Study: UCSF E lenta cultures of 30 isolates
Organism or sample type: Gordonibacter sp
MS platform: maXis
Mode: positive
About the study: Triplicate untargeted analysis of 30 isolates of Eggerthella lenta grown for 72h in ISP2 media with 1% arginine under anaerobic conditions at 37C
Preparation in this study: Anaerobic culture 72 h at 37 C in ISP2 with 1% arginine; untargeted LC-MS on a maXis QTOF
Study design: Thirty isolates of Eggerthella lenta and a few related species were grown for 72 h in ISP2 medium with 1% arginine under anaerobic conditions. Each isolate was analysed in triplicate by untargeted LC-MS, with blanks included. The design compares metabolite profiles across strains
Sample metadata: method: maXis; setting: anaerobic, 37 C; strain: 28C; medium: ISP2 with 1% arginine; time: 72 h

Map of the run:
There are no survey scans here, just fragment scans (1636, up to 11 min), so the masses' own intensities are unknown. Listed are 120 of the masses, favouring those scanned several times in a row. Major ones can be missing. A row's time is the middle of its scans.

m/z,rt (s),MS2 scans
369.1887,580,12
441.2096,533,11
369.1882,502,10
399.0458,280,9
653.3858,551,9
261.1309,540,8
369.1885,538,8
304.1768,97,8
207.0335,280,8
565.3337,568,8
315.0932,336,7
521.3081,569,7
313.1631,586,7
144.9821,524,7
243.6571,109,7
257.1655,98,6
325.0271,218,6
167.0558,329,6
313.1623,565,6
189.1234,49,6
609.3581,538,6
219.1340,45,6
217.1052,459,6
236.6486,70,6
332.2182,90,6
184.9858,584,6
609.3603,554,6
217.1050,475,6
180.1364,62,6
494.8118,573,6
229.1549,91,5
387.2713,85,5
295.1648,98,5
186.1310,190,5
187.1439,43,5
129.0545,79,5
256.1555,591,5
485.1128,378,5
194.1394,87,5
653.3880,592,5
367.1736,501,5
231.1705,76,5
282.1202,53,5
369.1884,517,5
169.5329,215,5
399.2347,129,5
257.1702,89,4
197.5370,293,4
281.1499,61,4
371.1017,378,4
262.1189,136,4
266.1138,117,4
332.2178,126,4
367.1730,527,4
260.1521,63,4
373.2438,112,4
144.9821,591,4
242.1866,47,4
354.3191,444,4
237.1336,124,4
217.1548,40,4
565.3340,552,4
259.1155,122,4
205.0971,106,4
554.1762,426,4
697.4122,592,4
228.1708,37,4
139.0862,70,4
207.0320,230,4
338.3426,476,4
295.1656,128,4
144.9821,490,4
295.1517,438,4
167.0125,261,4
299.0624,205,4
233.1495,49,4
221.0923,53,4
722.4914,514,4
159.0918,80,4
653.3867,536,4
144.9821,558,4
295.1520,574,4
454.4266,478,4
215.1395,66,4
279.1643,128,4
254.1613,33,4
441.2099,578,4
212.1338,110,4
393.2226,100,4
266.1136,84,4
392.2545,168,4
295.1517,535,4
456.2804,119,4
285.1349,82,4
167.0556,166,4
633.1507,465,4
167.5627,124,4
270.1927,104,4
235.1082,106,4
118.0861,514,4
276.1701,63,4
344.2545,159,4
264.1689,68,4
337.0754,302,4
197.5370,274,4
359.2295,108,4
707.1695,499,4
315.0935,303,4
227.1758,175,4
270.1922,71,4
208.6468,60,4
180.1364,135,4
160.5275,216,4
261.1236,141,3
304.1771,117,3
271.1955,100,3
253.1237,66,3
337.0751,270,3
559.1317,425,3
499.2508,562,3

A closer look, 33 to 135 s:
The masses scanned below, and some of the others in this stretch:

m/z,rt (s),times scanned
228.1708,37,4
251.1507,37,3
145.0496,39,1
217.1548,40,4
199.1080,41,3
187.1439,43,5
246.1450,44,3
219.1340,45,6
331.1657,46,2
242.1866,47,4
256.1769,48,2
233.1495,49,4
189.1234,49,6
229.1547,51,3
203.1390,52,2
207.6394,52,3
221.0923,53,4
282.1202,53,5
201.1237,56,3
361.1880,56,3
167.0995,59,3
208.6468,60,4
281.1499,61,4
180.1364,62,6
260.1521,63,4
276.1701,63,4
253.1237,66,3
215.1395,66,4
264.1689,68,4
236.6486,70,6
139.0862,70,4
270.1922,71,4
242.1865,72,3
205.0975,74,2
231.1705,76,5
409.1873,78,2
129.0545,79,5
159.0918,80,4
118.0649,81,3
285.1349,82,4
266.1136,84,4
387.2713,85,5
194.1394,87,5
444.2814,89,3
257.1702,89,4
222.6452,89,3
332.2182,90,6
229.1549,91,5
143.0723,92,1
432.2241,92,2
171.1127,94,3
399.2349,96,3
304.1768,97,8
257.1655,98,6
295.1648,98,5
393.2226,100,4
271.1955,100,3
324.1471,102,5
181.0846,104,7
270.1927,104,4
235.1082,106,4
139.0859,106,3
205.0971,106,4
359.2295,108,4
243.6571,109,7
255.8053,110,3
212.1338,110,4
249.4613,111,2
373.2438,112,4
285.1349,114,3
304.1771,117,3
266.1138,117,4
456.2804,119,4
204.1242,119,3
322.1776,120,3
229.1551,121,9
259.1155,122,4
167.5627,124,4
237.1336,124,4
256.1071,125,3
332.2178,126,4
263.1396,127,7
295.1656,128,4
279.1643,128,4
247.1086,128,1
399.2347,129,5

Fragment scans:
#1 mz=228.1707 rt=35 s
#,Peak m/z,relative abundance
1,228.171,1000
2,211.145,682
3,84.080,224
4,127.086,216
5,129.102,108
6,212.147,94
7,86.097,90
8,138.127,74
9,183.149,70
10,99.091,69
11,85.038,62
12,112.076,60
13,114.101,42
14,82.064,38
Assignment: Likely formula C11H21N3O2 ([M+H]+, ion C11H22N3O2+). Estimated probability 0.75.
Possible structures for C11H21N3O2 [M+H]+ (probability):
CC(C)CC1NC(=O)C(CCCN)NC1=O (in silico), p=6%
3-(4-aminobutyl)-6-propan-2-ylpiperazine-2,5-dione, CC(C)C1NC(=O)C(CCCCN)NC1=O (in silico), p=4%
something else, p=90%
Peak assignments:
228.171 precursor
211.145 C11H19N2O2+ loss of NH3
183.149 C10H19N2O+ loss of CH3NO
129.102 C6H13N2O+ loss of C5H9NO
127.086 C6H11N2O+
112.076 C6H10NO+
99.091 C5H11N2+
86.097 C5H12N+
84.080 C5H10N+

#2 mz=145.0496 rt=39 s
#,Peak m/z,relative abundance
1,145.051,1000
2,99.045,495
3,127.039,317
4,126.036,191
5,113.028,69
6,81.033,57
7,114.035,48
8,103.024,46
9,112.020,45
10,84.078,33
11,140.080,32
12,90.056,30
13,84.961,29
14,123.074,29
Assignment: Composition C6H9O4+; not identified further. Estimated probability 0.99.
Peak assignments:
145.051 precursor
127.039 C6H7O3+ loss of H2O
99.045 C5H7O2+ loss of CH2O2

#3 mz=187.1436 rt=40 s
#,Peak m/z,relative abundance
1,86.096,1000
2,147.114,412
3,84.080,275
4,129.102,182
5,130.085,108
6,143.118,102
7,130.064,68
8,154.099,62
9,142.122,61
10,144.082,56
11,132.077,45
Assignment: Composition C9H19N2O2+; not identified further. Estimated probability 0.97.
Peak assignments:
147.114 C6H15N2O2+ loss of C3H4
143.118 C7H15N2O+ loss of C2H4O
142.122 C8H16NO+ loss of CH3NO
129.102 C6H13N2O+ loss of C3H6O
86.096 C5H12N+
84.080 C5H10N+

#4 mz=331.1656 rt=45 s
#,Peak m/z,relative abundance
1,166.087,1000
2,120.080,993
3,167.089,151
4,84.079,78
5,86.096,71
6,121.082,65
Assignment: Composition C18H23N2O4+; not identified further. Estimated probability 1.00. Class: Carboxylic acids and derivatives.
Peak assignments:
166.087 C9H12NO2+
120.080 C8H10N+
86.096 C5H12N+

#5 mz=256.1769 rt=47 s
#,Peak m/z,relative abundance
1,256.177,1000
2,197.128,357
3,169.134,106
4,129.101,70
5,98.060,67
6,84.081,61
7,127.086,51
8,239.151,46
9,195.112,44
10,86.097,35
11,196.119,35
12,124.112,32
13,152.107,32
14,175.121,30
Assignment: Likely formula C11H21N5O2 ([M+H]+, ion C11H22N5O2+). Estimated probability 0.91. Class: Carboxylic acids and derivatives.
Possible structures for C11H21N5O2 [M+H]+ (probability):
CC(C)C1NC(=O)C(CCCNC(=N)N)NC1=O (in silico), p=11%
something else, p=89%
Peak assignments:
256.177 precursor
239.151 C11H19N4O2+ loss of NH3
197.128 C10H17N2O2+ loss of CH5N3
196.119 C8H14N5O+ loss of C3H8O
195.112 C10H15N2O2+ loss of CH7N3
169.134 C9H17N2O+ loss of C2H5N3O
152.107 C9H14NO+
127.086 C6H11N2O+
124.112 C8H14N+
98.060 C5H8NO+
86.097 C5H12N+
84.081 C5H10N+

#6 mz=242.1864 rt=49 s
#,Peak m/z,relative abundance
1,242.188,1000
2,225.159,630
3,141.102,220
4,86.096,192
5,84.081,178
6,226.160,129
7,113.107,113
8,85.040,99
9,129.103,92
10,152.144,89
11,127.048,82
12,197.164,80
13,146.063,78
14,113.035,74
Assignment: Likely formula C12H23N3O2 ([M+H]+, ion C12H24N3O2+). Estimated probability 0.71.
Possible structures for C12H23N3O2 [M+H]+ (probability):
3-(4-aminobutyl)-6-(2-methylpropyl)piperazine-2,5-dione, CC(C)CC1NC(=O)C(CCCCN)NC1=O, p=40%
3-(4-aminobutyl)-6-[(2S)-butan-2-yl]piperazine-2,5-dione, CCC(C)C1NC(=O)C(CCCCN)NC1=O (in silico), p=10%
something else, p=50%
Peak assignments:
242.188 precursor
225.159 C12H21N2O2+ loss of NH3
152.144 C10H18N+ loss of C2H6N2O2
141.102 C7H13N2O+
129.103 C6H13N2O+
113.107 C6H13N2+
113.035 C4H5N2O2+
86.096 C5H12N+
85.040 C3H5N2O+
84.081 C5H10N+

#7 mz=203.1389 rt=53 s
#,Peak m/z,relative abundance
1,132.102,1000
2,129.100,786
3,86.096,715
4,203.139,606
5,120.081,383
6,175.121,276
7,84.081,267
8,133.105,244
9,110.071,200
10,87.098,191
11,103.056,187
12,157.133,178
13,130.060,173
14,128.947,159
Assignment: Likely formula C9H18N2O3 ([M+H]+, ion C9H19N2O3+).

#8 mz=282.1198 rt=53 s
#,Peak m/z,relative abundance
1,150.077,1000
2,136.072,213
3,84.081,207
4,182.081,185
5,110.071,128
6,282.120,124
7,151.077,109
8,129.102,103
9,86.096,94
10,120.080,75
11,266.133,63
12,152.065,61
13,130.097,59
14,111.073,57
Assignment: Composition C11H16N5O4+; not identified further. Estimated probability 0.97. Class: Purine nucleosides.
Peak assignments:
282.120 precursor
182.081 C9H12NO3+
150.077 C6H8N5+
136.072 C3H10N3O3+
130.097 C5H12N3O+
129.102 C6H13N2O+
110.071 C5H8N3+
86.096 C5H12N+
84.081 C5H10N+

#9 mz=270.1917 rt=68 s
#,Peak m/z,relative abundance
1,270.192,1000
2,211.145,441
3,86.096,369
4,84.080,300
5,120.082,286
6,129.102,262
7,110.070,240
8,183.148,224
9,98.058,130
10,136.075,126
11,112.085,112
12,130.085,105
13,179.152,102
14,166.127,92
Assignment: Likely formula C12H23N5O2 ([M+H]+, ion C12H24N5O2+). Estimated probability 0.85. Class: Carboxylic acids and derivatives. This scan alone may not settle the call.
Possible structures for C12H23N5O2 [M+H]+ (probability):
cyclo(L-Leu-Arg), CC(C)CC1NC(=O)C(CCCNC(=N)N)NC1=O, p=15%
CCC(C)C1NC(=O)C(CCCNC(=N)N)NC1=O (in silico), p=5%
something else, p=80%
Peak assignments:
270.192 precursor
211.145 C11H19N2O2+ loss of CH5N3
179.152 C6H19N4O2+ loss of C6H5N
136.075 C8H10NO+
129.102 C6H13N2O+
120.082 C8H10N+
86.096 C5H12N+

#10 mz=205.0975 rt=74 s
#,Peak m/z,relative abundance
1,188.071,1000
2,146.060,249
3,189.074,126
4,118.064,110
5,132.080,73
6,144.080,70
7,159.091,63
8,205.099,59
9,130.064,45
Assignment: Putatively Tryptophan (C11H12N2O2, [M+H]+): NC(Cc1c[nH]c2ccccc12)C(=O)O Alternative with the same formula: O=C(O)CNCc1c[nH]c2ccccc12. (Indoles and derivatives).
Peak assignments:
205.099 precursor
188.071 C11H10NO2+ loss of NH3
146.060 C9H8NO+ loss of C2H5NO
132.080 C9H10N+ loss of C2H3NO2
118.064 C8H8N+ loss of C3H5NO2

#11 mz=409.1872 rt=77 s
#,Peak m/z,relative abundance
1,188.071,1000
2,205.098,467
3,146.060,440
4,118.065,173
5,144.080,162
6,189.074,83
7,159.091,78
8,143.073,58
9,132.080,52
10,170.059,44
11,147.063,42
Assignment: Elutes with scan 10, and together they fit one molecule, C11H12N2O2, as [M+H]+ there and [2M+H]+ here. The ion is then C22H25N4O4+.
Peak assignments:
205.098 C11H13N2O2+
188.071 C11H10NO2+
159.091 C10H11N2+
146.060 C9H8NO+
144.080 C10H10N+
132.080 C9H10N+
118.065 C8H8N+

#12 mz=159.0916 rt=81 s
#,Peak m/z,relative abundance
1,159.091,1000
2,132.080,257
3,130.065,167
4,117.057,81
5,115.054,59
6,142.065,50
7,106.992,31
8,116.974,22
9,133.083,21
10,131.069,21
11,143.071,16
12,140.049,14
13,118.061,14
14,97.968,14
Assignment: Likely formula C10H10N2 ([M+H]+, ion C10H11N2+). Estimated probability 0.91. Class: Indoles and derivatives.
Possible structures for C10H10N2 [M+H]+ (probability):
1,2,3,4-tetrahydropyrrolo[2,3-b]indole, c1ccc2c3c([nH]c2c1)NCC3, p=39%
3-(aziridin-2-yl)-1H-indole, c1ccc2c(C3CN3)c[nH]c2c1, p=10%
2-(1H-indol-3-yl)ethanimine, N=CCc1c[nH]c2ccccc12, p=6%
something else, p=45%
Peak assignments:
159.091 precursor
142.065 C10H8N+ loss of NH3
132.080 C9H10N+ loss of HCN
130.065 C9H8N+ loss of CH3N
117.057 C8H7N+•
115.054 C9H7+ loss of CH4N2

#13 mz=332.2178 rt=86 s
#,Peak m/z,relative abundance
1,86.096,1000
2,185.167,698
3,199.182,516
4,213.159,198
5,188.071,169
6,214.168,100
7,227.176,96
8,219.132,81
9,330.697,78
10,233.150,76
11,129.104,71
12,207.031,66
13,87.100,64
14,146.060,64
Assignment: Likely formula C15H29N3O5 ([M+H]+, ion C15H30N3O5+). Estimated probability 0.95.
Peak assignments:
233.150 C10H21N2O4+ loss of C5H9NO
227.176 C12H23N2O2+
213.159 C11H21N2O2+
199.182 C11H23N2O+
146.060 C9H8NO+
86.096 C5H12N+

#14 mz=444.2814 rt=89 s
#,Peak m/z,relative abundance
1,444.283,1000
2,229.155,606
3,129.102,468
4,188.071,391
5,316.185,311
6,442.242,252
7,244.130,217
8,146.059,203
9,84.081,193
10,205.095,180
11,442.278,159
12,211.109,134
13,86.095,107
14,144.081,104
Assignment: Likely formula C20H37N5O6 ([M+H]+, ion C20H38N5O6+). Estimated probability 0.95.
Peak assignments:
444.283 precursor
244.130 C10H18N3O4+
229.155 C11H21N2O3+
211.109 C10H15N2O3+
188.071 C11H10NO2+
144.081 C10H10N+
129.102 C6H13N2O+
84.081 C5H10N+

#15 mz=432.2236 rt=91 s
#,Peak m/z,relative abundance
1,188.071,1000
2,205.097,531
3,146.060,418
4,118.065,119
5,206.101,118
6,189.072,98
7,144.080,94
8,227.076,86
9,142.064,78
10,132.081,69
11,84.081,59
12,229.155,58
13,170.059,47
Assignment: [M+H]+ of C21H29N5O5; a weak lead is CC(C)CC(NC(=O)C(N)CC(N)=O)C(=O)NC(Cc1c[nH]c2ccccc12)C(=O)O or something close to it. Estimated probability 0.52. Class: Polypeptides.
Possible structures for C21H29N5O5 [M+H]+ (probability):
CC(C)CC(NC(=O)C(N)CC(N)=O)C(=O)NC(Cc1c[nH]c2ccccc12)C(=O)O, p=23%
CCC(C)C(NC(=O)C(N)CC(N)=O)C(=O)NC(Cc1c[nH]c2ccccc12)C(=O)O, p=7%
something else, p=70%
Peak assignments:
229.155 C11H21N2O3+
205.097 C11H13N2O2+
188.071 C11H10NO2+
146.060 C9H8NO+
144.080 C10H10N+
132.081 C9H10N+
118.065 C8H8N+
84.081 C5H10N+

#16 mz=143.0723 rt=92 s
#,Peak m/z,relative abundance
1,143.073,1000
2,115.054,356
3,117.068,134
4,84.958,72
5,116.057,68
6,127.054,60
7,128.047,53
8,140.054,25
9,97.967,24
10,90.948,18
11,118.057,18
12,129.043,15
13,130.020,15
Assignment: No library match. No formula scored well. Fragments with one fitting formula: 127.054 C10H7+, 115.054 C9H7+.

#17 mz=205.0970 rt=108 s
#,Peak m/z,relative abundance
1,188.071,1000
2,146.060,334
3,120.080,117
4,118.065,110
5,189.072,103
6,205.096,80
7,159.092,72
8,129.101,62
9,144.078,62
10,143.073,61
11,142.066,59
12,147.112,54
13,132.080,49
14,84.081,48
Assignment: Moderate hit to Tryptophan, NC(Cc1c[nH]c2ccccc12)C(=O)O; C11H12N2O2 as [M+H]+. The formula is firmer than the structure. The isomer O=C(O)CNCc1c[nH]c2ccccc12 fits about as well. Class: Indoles and derivatives.
Peak assignments:
205.096 precursor
188.071 C11H10NO2+ loss of NH3
159.092 C10H11N2+ loss of CH2O2
146.060 C9H8NO+ loss of C2H5NO
142.066 C10H8N+ loss of CH5NO2
132.080 C9H10N+ loss of C2H3NO2
118.065 C8H8N+ loss of C3H5NO2

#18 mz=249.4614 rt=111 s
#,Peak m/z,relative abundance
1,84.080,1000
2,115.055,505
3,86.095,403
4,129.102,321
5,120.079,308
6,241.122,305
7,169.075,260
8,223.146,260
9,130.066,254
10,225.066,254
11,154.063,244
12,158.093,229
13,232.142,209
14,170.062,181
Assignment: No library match. No formula scored well.

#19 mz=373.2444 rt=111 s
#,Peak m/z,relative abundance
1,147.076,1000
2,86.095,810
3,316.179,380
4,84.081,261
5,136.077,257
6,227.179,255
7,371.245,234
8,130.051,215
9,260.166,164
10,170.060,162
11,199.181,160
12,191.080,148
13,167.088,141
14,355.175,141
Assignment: Ion formula probably C17H33N4O5+.

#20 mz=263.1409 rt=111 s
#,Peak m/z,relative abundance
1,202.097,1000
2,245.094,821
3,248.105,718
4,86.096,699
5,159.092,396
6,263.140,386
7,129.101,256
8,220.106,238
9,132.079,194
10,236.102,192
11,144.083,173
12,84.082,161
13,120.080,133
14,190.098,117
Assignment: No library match. No formula scored well. Fragments with one fitting formula: 86.096 C5H12N+, 84.082 C5H10N+. Often a marker: 86.096 (leucine or isoleucine immonium), 84.082 (lysine or pipecolate immonium); isomers are possible.

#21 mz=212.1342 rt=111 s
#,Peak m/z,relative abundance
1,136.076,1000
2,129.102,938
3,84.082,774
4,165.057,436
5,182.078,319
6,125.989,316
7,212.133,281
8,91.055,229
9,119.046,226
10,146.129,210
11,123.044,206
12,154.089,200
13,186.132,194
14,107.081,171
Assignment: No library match. No formula scored well. Fragments with one fitting formula: 146.129 C6H16N3O+.

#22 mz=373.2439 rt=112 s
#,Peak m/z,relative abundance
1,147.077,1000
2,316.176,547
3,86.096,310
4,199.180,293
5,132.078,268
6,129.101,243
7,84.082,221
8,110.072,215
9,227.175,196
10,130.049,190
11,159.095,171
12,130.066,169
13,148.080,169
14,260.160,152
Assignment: Ion formula probably C17H33N4O5+. This scan alone may not settle the call. Estimated probability 0.71.
Possible structures for C17H32N4O5 [M+H]+ (probability):
Ile-Ile-Gln, CCC(C)C(N)C(=O)NC(C(=O)NC(CCC(N)=O)C(=O)O)C(C)CC, p=13%
Leu-Leu-Gln, CC(C)CC(N)C(=O)NC(CC(C)C)C(=O)NC(CCC(N)=O)C(=O)O, p=6%
Leu-Ile-Gln, CCC(C)C(NC(=O)C(N)CC(C)C)C(=O)NC(CCC(N)=O)C(=O)O, p=6%
Ile-Leu-Gln, CCC(C)C(N)C(=O)NC(CC(C)C)C(=O)NC(CCC(N)=O)C(=O)O, p=5%
something else, p=70%
Peak assignments:
316.176 C13H24N4O5+•
260.160 C11H22N3O4+
227.175 C12H23N2O2+
199.180 C11H23N2O+
147.077 C5H11N2O3+
130.066 C9H8N+
110.072 C5H8N3+
86.096 C5H12N+
84.082 C5H10N+

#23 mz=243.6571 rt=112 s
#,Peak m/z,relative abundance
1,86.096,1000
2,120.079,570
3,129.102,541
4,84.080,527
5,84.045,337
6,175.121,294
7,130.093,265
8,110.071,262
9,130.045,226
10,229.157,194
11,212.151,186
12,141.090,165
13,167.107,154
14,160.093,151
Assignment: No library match. No formula scored well.

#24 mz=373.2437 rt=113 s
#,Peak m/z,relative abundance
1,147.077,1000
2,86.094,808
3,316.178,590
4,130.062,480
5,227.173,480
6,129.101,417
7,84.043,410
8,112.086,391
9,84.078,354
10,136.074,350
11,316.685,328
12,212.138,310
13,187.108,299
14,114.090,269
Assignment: Ion formula probably C17H33N4O5+. This scan alone may not settle the call.

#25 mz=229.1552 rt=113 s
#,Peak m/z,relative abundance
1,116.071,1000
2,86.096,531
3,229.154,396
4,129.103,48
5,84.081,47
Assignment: [M+H]+ of C11H20N2O3; a weak lead is H-Ile-Pro-OH, CCC(C)C(N)C(=O)N1CCCC1C(=O)O or something close to it. Estimated probability 0.51. Class: Carboxylic acids and derivatives.
Possible structures for C11H20N2O3 [M+H]+ (probability):
H-Ile-Pro-OH, CCC(C)C(N)C(=O)N1CCCC1C(=O)O, p=18%
Leucylproline, CC(C)CC(N)C(=O)N1CCCC1C(=O)O, p=14%
something else, p=68%
Peak assignments:
229.154 precursor
129.103 C6H13N2O+
116.071 C5H10NO2+
86.096 C5H12N+
84.081 C5H10N+

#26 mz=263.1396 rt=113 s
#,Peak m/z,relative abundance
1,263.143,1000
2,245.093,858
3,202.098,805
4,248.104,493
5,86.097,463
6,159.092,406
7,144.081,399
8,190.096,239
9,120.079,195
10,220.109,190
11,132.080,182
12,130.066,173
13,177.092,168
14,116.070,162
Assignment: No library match. No formula scored well. Fragments with one fitting formula: 159.092 C10H11N2+, 144.081 C10H10N+, 130.066 C9H8N+, 116.070 C5H10NO2+, 86.097 C5H12N+. Often a marker: 159.092 (tryptophan immonium), 130.066 (indole methylene), 86.097 (leucine or isoleucine immonium); isomers are possible.

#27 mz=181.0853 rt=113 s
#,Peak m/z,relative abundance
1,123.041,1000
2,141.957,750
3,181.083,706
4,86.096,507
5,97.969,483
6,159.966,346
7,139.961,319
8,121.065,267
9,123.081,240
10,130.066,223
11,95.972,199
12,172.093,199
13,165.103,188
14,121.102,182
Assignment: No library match. No formula scored well. Precursor loses C2H4O2 to 121.065. Fragments with one fitting formula: 121.102 C9H13+.

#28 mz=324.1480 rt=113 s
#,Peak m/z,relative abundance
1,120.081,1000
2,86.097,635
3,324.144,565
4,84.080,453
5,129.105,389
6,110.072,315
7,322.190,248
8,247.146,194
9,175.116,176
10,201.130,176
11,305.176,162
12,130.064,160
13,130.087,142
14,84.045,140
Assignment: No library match. No formula scored well. Fragments with one fitting formula: 130.087 C6H12NO2+, 120.081 C8H10N+, 86.097 C5H12N+, 84.045 C4H6NO+. Often a marker: 120.081 (phenylalanine immonium), 86.097 (leucine or isoleucine immonium); isomers are possible.

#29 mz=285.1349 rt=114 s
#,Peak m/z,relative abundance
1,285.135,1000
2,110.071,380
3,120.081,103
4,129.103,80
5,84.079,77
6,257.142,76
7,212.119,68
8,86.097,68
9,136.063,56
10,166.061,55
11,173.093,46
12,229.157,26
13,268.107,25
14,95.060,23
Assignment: [M+H]+ of C15H16N4O2; a weak lead is CYCLO(-HIS-PHE), O=C1NC(Cc2cnc[nH]2)C(=O)NC1Cc1ccccc1 or something close to it. Estimated probability 0.66. Class: Carboxylic acids and derivatives. This scan alone may not settle the call.
Peak assignments:
285.135 precursor
268.107 C15H14N3O2+ loss of NH3
257.142 C14H17N4O+ loss of CO
212.119 C13H14N3+ loss of C2H3NO2
166.061 C7H8N3O2+
136.063 C7H8N2O+•
120.081 C8H10N+
110.071 C5H8N3+
95.060 C5H7N2+
86.097 C5H12N+

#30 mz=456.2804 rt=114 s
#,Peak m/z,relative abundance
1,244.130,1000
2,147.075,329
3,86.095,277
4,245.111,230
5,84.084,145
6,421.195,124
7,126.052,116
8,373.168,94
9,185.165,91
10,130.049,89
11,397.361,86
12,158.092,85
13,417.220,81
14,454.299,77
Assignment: Likely formula C21H37N5O6 ([M+H]+, ion C21H38N5O6+). This scan alone may not settle the call. Estimated probability 0.80.
Peak assignments:
245.111 C8H15N5O4+•
244.130 C10H18N3O4+
185.165 C10H21N2O+
158.092 C6H12N3O2+

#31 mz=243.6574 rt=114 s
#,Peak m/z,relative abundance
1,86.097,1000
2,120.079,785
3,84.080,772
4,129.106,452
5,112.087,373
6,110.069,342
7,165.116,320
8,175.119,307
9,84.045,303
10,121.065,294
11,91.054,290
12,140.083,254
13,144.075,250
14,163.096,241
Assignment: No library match. No formula scored well.

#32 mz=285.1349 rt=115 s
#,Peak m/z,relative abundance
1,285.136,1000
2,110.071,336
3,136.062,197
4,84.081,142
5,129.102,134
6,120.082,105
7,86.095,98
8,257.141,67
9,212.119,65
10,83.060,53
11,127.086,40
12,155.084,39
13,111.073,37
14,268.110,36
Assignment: [M+H]+ of C15H16N4O2; a weak lead is CYCLO(-HIS-PHE), O=C1NC(Cc2cnc[nH]2)C(=O)NC1Cc1ccccc1 or something close to it. Estimated probability 0.66. Class: Carboxylic acids and derivatives. This scan alone may not settle the call.
Peak assignments:
285.136 precursor
257.141 C14H17N4O+ loss of CO
212.119 C13H14N3+ loss of C2H3NO2
127.086 C6H11N2O+
120.082 C8H10N+
110.071 C5H8N3+
84.081 C5H10N+
83.060 C4H7N2+

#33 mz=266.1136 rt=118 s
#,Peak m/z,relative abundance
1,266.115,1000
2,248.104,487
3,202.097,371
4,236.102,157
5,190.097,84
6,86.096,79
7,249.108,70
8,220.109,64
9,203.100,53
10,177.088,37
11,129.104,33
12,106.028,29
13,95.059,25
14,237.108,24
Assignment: Likely formula C12H15N3O4 ([M+H]+, ion C12H16N3O4+). Estimated probability 0.88.
Peak assignments:
266.115 precursor
248.104 C12H14N3O3+ loss of H2O
236.102 C11H14N3O3+ loss of CH2O
220.109 C11H14N3O2+ loss of CH2O2
202.097 C11H12N3O+ loss of CH2O2 + H2O
190.097 C10H12N3O+ loss of C2H4O3
177.088 C6H13N2O4+ loss of C6H3N
129.104 C6H13N2O+
106.028 C6H4NO+
86.096 C5H12N+

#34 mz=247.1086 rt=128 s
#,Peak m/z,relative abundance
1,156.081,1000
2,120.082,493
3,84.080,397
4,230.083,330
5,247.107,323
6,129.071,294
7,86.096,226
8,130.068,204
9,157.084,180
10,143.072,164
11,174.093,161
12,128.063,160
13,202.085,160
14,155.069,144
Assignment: Likely formula C13H14N2O3 ([M+H]+, ion C13H15N2O3+). Estimated probability 0.93.
Possible structures for C13H14N2O3 [M+H]+ (probability):
O=C(O)C1Cc2c([nH]c3ccccc23)C(CO)N1, p=50%
O=C(O)C1Cc2c([nH]c3ccccc23)CN1CO, p=4%
N-Acetyltryptophan, CC(=O)NC(Cc1c[nH]c2ccccc12)C(=O)O, p=3%
something else, p=43%
Peak assignments:
247.107 precursor
174.093 C11H12NO+ loss of C2H3NO2
156.081 C11H10N+ loss of C2H5NO3
129.071 C10H9+
128.063 C10H8+•
120.082 C8H10N+
84.080 C5H10N+

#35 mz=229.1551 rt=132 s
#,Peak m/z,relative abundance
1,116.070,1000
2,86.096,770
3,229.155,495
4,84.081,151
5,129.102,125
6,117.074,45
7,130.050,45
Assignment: Composition C11H21N2O3+; not identified further. Estimated probability 1.00. Class: Carboxylic acids and derivatives. Possibly formed in the source.
Peak assignments:
229.155 precursor
130.050 C5H8NO3+ loss of C6H13N
129.102 C6H13N2O+
116.070 C5H10NO2+
86.096 C5H12N+
84.081 C5H10N+

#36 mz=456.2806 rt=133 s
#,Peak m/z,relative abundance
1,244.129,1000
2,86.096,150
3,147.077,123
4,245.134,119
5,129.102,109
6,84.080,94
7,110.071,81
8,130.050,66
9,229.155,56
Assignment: Likely formula C21H37N5O6 ([M+H]+, ion C21H38N5O6+). Estimated probability 0.97.
Peak assignments:
244.129 C10H18N3O4+
229.155 C11H21N2O3+
147.077 C5H11N2O3+
130.050 C5H8NO3+
129.102 C6H13N2O+
110.071 C5H8N3+
86.096 C5H12N+
84.080 C5H10N+

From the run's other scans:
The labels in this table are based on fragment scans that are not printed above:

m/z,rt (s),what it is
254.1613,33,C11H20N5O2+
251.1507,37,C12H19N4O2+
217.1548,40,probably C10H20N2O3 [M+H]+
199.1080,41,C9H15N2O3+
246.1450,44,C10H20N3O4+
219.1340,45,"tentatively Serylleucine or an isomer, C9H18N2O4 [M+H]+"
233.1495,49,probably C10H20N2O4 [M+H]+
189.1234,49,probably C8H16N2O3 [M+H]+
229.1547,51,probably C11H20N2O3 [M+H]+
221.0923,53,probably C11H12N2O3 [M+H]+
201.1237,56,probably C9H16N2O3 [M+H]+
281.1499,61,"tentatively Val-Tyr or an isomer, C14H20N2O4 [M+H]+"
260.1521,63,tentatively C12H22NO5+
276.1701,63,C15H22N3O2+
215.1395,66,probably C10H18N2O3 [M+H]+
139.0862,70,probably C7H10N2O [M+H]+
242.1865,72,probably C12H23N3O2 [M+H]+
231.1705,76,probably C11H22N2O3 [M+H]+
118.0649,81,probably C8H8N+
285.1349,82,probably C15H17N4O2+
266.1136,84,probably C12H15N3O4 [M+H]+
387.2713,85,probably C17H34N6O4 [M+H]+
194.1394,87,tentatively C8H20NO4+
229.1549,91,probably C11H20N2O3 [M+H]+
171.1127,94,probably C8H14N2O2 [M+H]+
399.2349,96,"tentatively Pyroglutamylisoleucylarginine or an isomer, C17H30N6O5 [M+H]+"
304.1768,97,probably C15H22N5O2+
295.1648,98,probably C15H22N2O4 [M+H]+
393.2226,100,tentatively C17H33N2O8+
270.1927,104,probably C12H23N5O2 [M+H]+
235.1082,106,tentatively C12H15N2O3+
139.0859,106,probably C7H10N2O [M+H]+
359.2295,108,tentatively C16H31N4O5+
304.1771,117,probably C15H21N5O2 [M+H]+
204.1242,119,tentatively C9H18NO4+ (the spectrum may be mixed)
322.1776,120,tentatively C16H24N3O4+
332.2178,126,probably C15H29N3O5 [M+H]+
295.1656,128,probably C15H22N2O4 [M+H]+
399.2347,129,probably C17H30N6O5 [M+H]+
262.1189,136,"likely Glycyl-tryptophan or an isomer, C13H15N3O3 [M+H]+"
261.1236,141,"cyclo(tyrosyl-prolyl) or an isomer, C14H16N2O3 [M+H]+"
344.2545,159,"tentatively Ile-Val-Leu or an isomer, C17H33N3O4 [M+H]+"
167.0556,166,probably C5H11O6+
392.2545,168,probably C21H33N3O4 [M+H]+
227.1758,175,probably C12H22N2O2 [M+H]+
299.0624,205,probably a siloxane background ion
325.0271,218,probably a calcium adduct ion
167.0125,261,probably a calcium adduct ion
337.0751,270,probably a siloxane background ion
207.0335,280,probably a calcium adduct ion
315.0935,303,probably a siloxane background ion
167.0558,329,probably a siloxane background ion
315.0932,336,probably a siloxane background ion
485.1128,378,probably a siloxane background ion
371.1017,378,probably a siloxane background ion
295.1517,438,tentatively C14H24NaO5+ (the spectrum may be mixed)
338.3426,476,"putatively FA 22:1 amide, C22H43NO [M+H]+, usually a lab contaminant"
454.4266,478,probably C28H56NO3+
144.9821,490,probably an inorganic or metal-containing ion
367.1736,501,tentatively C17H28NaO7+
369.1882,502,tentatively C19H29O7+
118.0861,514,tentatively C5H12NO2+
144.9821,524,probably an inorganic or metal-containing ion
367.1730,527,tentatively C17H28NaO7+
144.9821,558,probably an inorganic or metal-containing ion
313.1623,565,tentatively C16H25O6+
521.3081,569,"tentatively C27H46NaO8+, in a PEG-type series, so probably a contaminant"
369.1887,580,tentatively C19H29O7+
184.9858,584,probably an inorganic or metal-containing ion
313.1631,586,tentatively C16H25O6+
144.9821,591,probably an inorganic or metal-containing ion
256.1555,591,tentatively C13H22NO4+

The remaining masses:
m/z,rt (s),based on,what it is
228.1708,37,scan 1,probably C11H21N3O2 [M+H]+
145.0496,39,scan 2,C6H9O4+
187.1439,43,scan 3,C9H19N2O2+
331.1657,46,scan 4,C18H23N2O4+
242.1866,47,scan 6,probably C12H23N3O2 [M+H]+
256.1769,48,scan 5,probably C11H21N5O2 [M+H]+
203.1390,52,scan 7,probably C9H18N2O3 [M+H]+
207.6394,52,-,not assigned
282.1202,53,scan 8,C11H16N5O4+
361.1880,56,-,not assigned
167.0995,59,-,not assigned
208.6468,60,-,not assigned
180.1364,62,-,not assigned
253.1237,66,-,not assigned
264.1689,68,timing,probably [M+Na]+ of the molecule that gives 242.1865 (C12H23N3O2)
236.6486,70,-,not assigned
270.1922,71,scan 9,probably C12H23N5O2 [M+H]+
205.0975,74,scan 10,"putatively Tryptophan or an isomer, C11H12N2O2 [M+H]+"
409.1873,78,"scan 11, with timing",probably [2M+H]+ of the molecule that gives 205.0975 (putatively Tryptophan or an isomer)
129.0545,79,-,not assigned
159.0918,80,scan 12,probably C10H10N2 [M+H]+
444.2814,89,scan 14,probably C20H37N5O6 [M+H]+
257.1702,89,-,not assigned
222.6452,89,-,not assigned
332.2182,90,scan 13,probably C15H29N3O5 [M+H]+
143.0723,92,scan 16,not assigned
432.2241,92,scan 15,"tentatively CC(C)CC(NC(=O)C(N)CC(N)=O)C(=O)NC(Cc1c[nH]c2ccccc12)C(=O)O or an isomer, C21H29N5O5 [M+H]+"
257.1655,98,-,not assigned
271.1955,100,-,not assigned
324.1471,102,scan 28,not assigned
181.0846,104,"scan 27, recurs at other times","not assigned (perhaps background, or a peak's tail)"
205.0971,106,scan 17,"tentatively Tryptophan or an isomer, C11H12N2O2 [M+H]+"
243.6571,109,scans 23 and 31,not assigned
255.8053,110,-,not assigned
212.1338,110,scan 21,not assigned
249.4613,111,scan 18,not assigned
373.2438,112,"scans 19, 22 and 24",tentatively C17H33N4O5+
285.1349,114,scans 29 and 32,"tentatively CYCLO(-HIS-PHE) or an isomer, C15H16N4O2 [M+H]+"
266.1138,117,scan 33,probably C12H15N3O4 [M+H]+
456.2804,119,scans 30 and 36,probably C21H37N5O6 [M+H]+
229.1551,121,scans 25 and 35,"tentatively H-Ile-Pro-OH or an isomer, C11H20N2O3 [M+H]+"
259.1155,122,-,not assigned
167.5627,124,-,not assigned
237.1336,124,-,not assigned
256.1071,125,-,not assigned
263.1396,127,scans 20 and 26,not assigned
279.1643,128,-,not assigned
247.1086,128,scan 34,probably C13H14N2O3 [M+H]+
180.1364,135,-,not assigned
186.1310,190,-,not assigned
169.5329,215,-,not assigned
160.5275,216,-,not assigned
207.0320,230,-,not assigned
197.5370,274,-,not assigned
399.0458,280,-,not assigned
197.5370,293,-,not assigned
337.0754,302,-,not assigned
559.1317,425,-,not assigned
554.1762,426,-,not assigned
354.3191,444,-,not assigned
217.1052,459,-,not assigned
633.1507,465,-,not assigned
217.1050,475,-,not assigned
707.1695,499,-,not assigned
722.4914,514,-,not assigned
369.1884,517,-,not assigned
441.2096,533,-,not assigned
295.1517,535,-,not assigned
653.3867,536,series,"probably an ethoxylated polymer, in a series 44.026 Da apart in neutral mass"
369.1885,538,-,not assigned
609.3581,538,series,"probably an ethoxylated polymer, in a series 44.026 Da apart in neutral mass"
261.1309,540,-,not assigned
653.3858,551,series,"probably an ethoxylated polymer, in a series 44.026 Da apart in neutral mass"
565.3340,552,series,"probably an ethoxylated polymer, in a series 44.026 Da apart in neutral mass"
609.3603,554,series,"probably an ethoxylated polymer, in a series 44.026 Da apart in neutral mass"
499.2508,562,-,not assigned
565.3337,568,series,"probably an ethoxylated polymer, in a series 44.026 Da apart in neutral mass"
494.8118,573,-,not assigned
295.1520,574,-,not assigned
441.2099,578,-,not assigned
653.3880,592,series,"probably an ethoxylated polymer, in a series 44.026 Da apart in neutral mass"
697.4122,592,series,"probably an ethoxylated polymer, in a series 44.026 Da apart in neutral mass"

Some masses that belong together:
- At 72 s, 2 masses probably come from one molecule, C12H23N3O2: 242.1865 [M+H]+ and 264.1689 [M+Na]+.
- At 74 s, 2 masses probably come from one molecule, putatively Tryptophan or an isomer (C11H12N2O2): 205.0975 [M+H]+ and 409.1873 [2M+H]+.